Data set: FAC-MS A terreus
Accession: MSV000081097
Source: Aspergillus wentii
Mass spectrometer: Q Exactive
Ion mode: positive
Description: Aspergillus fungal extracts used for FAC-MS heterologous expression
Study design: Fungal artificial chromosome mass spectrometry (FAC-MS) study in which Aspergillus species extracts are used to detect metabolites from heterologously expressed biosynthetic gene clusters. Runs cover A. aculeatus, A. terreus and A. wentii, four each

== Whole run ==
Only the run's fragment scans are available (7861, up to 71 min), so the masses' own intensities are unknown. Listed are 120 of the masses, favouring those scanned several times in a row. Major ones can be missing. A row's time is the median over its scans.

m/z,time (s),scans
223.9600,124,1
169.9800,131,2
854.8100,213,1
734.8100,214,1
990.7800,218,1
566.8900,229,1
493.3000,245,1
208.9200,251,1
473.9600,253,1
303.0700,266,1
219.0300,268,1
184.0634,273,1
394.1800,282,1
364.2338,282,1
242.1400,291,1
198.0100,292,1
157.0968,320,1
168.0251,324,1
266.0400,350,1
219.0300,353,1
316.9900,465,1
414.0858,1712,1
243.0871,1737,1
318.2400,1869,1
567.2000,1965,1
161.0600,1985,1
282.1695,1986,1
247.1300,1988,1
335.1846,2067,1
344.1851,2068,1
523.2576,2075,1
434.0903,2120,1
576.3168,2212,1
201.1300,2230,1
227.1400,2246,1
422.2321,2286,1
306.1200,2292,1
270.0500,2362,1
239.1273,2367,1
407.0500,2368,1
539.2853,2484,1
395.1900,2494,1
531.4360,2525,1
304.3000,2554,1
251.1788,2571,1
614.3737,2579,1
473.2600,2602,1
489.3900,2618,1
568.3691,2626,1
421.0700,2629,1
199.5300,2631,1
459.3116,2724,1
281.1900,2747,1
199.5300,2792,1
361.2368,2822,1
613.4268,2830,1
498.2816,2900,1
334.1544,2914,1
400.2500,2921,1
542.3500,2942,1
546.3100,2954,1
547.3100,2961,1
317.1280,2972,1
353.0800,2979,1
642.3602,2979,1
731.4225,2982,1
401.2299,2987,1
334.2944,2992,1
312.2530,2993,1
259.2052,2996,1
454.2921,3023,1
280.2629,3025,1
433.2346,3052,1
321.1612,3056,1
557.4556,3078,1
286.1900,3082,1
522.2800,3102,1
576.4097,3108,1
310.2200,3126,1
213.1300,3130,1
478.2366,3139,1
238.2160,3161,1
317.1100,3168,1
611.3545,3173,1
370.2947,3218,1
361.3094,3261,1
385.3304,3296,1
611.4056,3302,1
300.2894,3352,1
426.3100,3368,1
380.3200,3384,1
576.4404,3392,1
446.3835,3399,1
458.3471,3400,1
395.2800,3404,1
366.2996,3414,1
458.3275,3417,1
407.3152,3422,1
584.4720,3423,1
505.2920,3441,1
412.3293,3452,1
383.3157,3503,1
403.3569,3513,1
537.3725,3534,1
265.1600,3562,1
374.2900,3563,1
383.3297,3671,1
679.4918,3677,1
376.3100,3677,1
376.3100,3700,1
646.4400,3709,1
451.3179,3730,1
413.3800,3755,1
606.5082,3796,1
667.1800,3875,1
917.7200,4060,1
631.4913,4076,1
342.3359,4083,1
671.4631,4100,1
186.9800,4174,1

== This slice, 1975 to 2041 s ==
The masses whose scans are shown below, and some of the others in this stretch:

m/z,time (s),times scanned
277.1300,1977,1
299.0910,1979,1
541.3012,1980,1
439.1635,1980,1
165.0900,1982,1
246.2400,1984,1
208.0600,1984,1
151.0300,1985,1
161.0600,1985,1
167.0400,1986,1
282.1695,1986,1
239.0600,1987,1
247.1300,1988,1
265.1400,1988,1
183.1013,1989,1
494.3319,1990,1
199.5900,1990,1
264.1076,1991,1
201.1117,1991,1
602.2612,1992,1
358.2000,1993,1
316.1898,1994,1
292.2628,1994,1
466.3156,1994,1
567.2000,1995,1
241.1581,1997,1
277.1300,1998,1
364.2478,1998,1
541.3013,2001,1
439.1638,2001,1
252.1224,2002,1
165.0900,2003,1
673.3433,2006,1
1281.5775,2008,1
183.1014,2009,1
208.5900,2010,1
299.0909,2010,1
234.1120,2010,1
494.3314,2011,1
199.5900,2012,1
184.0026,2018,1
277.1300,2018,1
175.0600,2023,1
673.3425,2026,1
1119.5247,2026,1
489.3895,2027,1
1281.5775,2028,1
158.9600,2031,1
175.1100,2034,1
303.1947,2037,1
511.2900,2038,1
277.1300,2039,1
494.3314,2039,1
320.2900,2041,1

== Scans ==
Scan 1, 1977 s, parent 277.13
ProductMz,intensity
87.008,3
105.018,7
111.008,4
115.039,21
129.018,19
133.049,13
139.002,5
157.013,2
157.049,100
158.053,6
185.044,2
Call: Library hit: Triethyl citrate; C12H20O7; [M+H]+; CCOC(=O)CC(O)(CC(=O)OCC)C(=O)OCC.
Annotated peaks: 87.008 = C3H3O3+ | 105.018 = C3H5O4+ | 111.008 = C5H3O3+ | 115.039 = C5H7O3+ | 129.018 = C5H5O4+ | 133.049 = C5H9O4+ | 157.049 = C7H9O4+

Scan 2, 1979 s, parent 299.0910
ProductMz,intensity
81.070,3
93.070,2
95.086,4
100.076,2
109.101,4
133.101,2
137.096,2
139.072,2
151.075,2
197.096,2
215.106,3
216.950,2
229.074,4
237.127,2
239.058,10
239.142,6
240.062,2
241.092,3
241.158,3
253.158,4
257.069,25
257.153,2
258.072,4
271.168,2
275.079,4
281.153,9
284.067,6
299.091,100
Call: Small ions: 151.075 C9H11O2+, 133.101 C10H13+, 109.101 C8H13+, 100.076 C5H10NO+, 95.086 C7H11+. No formula scored well. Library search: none.

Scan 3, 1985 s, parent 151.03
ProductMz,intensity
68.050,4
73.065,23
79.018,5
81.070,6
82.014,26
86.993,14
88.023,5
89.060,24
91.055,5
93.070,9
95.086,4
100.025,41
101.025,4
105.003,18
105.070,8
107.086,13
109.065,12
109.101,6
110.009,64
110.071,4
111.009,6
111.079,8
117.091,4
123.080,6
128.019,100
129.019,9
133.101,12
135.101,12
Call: No formula scored well. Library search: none.

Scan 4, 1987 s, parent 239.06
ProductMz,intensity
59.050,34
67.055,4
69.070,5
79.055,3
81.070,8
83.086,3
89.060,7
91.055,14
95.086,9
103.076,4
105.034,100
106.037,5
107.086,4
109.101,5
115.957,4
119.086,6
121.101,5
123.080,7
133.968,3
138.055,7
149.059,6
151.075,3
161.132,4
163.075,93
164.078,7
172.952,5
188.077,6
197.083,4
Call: Small ions: 138.055 C7H8NO2+, 123.080 C8H11O+, 119.086 C9H11+, 95.086 C7H11+, 91.055 C7H7+, 89.060 C4H9O2+. No formula scored well. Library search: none.

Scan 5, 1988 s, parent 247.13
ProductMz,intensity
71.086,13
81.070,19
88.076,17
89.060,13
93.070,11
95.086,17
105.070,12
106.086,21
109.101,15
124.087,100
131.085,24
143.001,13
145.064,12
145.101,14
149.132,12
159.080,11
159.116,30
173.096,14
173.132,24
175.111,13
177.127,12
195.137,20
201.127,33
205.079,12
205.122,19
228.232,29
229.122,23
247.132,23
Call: Small ions: 173.096 C12H13O+, 149.132 C11H17+, 124.087 C6H10N3+, 109.101 C8H13+, 106.086 C4H12NO2+, 105.070 C8H9+, 95.086 C7H11+, 93.070 C7H9+, 88.076 C4H10NO+. No formula scored well. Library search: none.

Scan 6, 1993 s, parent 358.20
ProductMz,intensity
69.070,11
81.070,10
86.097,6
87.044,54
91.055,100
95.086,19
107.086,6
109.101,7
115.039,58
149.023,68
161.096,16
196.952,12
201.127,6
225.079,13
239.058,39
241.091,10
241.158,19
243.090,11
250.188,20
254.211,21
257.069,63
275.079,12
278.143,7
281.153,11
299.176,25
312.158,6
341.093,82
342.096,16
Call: Small ions: 161.096 C11H13O+, 115.039 C5H7O3+, 109.101 C8H13+, 107.086 C8H11+, 95.086 C7H11+, 91.055 C7H7+, 87.044 C4H7O2+, 86.097 C5H12N+. No formula scored well. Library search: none.

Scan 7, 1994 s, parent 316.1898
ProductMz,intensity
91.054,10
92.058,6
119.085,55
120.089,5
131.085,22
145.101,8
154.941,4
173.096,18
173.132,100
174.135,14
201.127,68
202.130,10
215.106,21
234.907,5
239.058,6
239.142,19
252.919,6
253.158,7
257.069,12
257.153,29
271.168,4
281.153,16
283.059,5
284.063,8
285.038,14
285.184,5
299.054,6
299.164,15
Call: Small ions: 173.132 C13H17+, 145.101 C11H13+, 131.085 C10H11+, 119.085 C9H11+, 91.054 C7H7+. No formula scored well. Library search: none.

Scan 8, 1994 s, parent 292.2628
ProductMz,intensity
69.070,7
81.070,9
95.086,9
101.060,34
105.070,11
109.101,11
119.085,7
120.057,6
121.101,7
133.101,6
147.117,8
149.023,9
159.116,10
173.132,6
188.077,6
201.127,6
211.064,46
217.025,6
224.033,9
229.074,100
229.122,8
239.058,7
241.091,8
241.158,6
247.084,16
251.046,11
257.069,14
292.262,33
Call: Small ions: 147.117 C11H15+, 133.101 C10H13+, 119.085 C9H11+, 109.101 C8H13+, 105.070 C8H9+, 95.086 C7H11+. No formula scored well. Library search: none.

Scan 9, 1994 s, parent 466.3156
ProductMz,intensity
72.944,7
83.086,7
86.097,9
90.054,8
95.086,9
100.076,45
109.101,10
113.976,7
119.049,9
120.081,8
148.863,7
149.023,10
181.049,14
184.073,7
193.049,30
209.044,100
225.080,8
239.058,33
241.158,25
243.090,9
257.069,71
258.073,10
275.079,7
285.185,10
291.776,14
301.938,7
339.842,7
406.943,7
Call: Small ions: 120.081 C8H10N+, 109.101 C8H13+, 100.076 C5H10NO+, 95.086 C7H11+, 86.097 C5H12N+. No formula scored well. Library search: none.

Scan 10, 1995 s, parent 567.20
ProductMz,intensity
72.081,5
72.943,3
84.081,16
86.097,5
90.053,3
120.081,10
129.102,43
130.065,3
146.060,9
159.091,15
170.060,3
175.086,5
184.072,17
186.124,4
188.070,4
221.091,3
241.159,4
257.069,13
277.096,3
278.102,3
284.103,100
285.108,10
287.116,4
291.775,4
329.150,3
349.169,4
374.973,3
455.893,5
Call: Possibly a dimer of the ion at 284.103. Small ions: 159.091 C10H11N2+, 129.102 C6H13N2O+, 120.081 C8H10N+. No formula scored well. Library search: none.

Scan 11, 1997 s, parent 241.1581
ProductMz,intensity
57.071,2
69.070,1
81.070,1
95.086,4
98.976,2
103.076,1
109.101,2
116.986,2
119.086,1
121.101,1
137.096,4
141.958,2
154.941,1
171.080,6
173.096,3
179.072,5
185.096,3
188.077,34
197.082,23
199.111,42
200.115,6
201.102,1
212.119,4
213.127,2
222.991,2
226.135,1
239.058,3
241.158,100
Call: Small ions: 137.096 C9H13O+, 95.086 C7H11+. No formula scored well. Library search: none.

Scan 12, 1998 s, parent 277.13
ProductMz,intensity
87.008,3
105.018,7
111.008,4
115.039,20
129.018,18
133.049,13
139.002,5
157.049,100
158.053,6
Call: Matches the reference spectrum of Triethyl citrate. Formula C12H20O7, ion [M+H]+, structure CCOC(=O)CC(O)(CC(=O)OCC)C(=O)OCC. A positional isomer or stereoisomer could give the same spectrum. (Organic acids and derivatives > Carboxylic acids and derivatives).
Annotated peaks: 87.008 = C3H3O3+ | 105.018 = C3H5O4+ | 111.008 = C5H3O3+ | 115.039 = C5H7O3+ | 129.018 = C5H5O4+ | 133.049 = C5H9O4+ | 157.049 = C7H9O4+

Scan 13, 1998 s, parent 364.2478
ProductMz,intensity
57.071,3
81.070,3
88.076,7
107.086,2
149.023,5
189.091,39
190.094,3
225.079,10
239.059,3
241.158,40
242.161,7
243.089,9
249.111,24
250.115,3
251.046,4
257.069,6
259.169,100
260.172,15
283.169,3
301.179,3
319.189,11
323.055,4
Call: Small ions: 149.023 C8H5O3+, 88.076 C4H10NO+. No formula scored well. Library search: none.

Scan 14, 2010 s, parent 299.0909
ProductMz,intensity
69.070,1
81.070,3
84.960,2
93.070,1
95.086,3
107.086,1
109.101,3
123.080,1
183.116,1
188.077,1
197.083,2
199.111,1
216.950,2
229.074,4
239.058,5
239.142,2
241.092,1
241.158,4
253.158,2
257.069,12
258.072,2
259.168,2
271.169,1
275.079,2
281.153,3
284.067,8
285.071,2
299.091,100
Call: Small ions: 109.101 C8H13+, 107.086 C8H11+, 95.086 C7H11+, 93.070 C7H9+. No formula scored well. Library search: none.

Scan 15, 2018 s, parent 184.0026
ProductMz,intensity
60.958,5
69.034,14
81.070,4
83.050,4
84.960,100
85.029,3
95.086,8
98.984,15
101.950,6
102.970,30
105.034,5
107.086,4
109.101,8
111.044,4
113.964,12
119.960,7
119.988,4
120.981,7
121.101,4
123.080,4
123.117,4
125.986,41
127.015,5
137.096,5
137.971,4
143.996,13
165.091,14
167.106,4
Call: No formula scored well. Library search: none.

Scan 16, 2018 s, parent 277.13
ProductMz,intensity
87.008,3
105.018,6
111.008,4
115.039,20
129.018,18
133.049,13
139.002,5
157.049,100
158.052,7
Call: Level 2: Triethyl citrate | C12H20O7 | [M+H]+ | CCOC(=O)CC(O)(CC(=O)OCC)C(=O)OCC Regioisomers cannot be ruled out by MS2.
Annotated peaks: 87.008 = C3H3O3+ | 105.018 = C3H5O4+ | 111.008 = C5H3O3+ | 115.039 = C5H7O3+ | 129.018 = C5H5O4+ | 133.049 = C5H9O4+ | 157.049 = C7H9O4+

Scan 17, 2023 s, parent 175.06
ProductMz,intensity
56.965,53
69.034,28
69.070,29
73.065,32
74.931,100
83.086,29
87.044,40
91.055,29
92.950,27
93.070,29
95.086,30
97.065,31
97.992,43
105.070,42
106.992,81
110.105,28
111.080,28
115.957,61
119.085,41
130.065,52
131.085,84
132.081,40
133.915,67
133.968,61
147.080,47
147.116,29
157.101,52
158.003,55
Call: Small ions: 105.070 C8H9+, 97.065 C6H9O+, 87.044 C4H7O2+. No formula scored well. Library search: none.

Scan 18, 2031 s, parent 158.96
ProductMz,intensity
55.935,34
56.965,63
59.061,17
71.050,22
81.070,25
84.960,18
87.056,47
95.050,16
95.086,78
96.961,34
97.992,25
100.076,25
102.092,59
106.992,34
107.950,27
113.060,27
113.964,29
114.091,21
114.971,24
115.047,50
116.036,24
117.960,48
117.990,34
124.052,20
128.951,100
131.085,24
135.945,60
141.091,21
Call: No formula scored well. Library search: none.

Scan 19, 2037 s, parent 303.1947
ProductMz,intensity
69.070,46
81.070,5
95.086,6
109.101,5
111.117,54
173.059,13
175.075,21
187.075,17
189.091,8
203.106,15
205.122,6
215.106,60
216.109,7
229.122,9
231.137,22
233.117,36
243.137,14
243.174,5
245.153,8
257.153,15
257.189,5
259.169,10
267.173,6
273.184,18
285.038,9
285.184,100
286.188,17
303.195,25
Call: Small ions: 111.117 C8H15+, 109.101 C8H13+, 95.086 C7H11+. No formula scored well. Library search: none.

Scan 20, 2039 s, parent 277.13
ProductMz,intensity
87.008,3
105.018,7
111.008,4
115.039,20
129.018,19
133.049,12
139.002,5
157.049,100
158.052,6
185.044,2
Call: [M+H]+ of Triethyl citrate (C12H20O7); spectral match. CCOC(=O)CC(O)(CC(=O)OCC)C(=O)OCC No standard was run, so an isomer is possible.
Annotated peaks: 87.008 = C3H3O3+ | 105.018 = C3H5O4+ | 111.008 = C5H3O3+ | 115.039 = C5H7O3+ | 129.018 = C5H5O4+ | 133.049 = C5H9O4+ | 157.049 = C7H9O4+

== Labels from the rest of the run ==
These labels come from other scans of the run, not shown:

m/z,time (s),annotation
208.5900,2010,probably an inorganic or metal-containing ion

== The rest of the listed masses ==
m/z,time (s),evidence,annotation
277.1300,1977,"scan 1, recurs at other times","putatively Triethyl citrate, C12H20O7 [M+H]+, usually a lab contaminant (perhaps background, or a peak's tail)"
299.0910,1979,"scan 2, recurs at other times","unlabelled (perhaps background, or a peak's tail)"
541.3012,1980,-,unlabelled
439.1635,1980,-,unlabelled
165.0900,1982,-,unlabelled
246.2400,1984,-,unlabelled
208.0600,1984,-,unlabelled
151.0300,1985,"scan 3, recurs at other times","unlabelled (perhaps background, or a peak's tail)"
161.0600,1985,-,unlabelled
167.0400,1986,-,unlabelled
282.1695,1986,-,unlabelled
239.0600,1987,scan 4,unlabelled
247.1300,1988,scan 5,unlabelled
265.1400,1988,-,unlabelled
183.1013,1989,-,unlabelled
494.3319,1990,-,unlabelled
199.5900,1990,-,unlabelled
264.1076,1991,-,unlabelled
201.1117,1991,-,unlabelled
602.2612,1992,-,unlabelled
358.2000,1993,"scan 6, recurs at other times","unlabelled (perhaps background, or a peak's tail)"
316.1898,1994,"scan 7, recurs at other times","unlabelled (perhaps background, or a peak's tail)"
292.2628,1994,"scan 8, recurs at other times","unlabelled (perhaps background, or a peak's tail)"
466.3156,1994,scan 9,unlabelled
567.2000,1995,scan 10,unlabelled
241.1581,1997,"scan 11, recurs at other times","unlabelled (perhaps background, or a peak's tail)"
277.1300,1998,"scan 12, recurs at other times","putatively Triethyl citrate, C12H20O7 [M+H]+, usually a lab contaminant (perhaps background, or a peak's tail)"
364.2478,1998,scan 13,unlabelled
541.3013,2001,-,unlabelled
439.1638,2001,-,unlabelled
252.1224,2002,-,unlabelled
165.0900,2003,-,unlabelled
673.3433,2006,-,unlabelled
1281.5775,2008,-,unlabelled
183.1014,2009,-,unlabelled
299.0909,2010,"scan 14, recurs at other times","unlabelled (perhaps background, or a peak's tail)"
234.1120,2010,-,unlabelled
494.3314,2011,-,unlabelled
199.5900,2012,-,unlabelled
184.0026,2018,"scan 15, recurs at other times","unlabelled (perhaps background, or a peak's tail)"
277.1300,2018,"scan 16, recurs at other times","putatively Triethyl citrate, C12H20O7 [M+H]+, usually a lab contaminant (perhaps background, or a peak's tail)"
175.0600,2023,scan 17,unlabelled
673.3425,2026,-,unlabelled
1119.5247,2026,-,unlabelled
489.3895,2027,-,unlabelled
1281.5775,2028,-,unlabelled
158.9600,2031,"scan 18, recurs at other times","unlabelled (perhaps background, or a peak's tail)"
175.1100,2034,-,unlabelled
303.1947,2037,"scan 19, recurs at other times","unlabelled (perhaps background, or a peak's tail)"
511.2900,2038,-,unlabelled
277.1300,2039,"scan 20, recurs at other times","putatively Triethyl citrate, C12H20O7 [M+H]+, usually a lab contaminant (perhaps background, or a peak's tail)"
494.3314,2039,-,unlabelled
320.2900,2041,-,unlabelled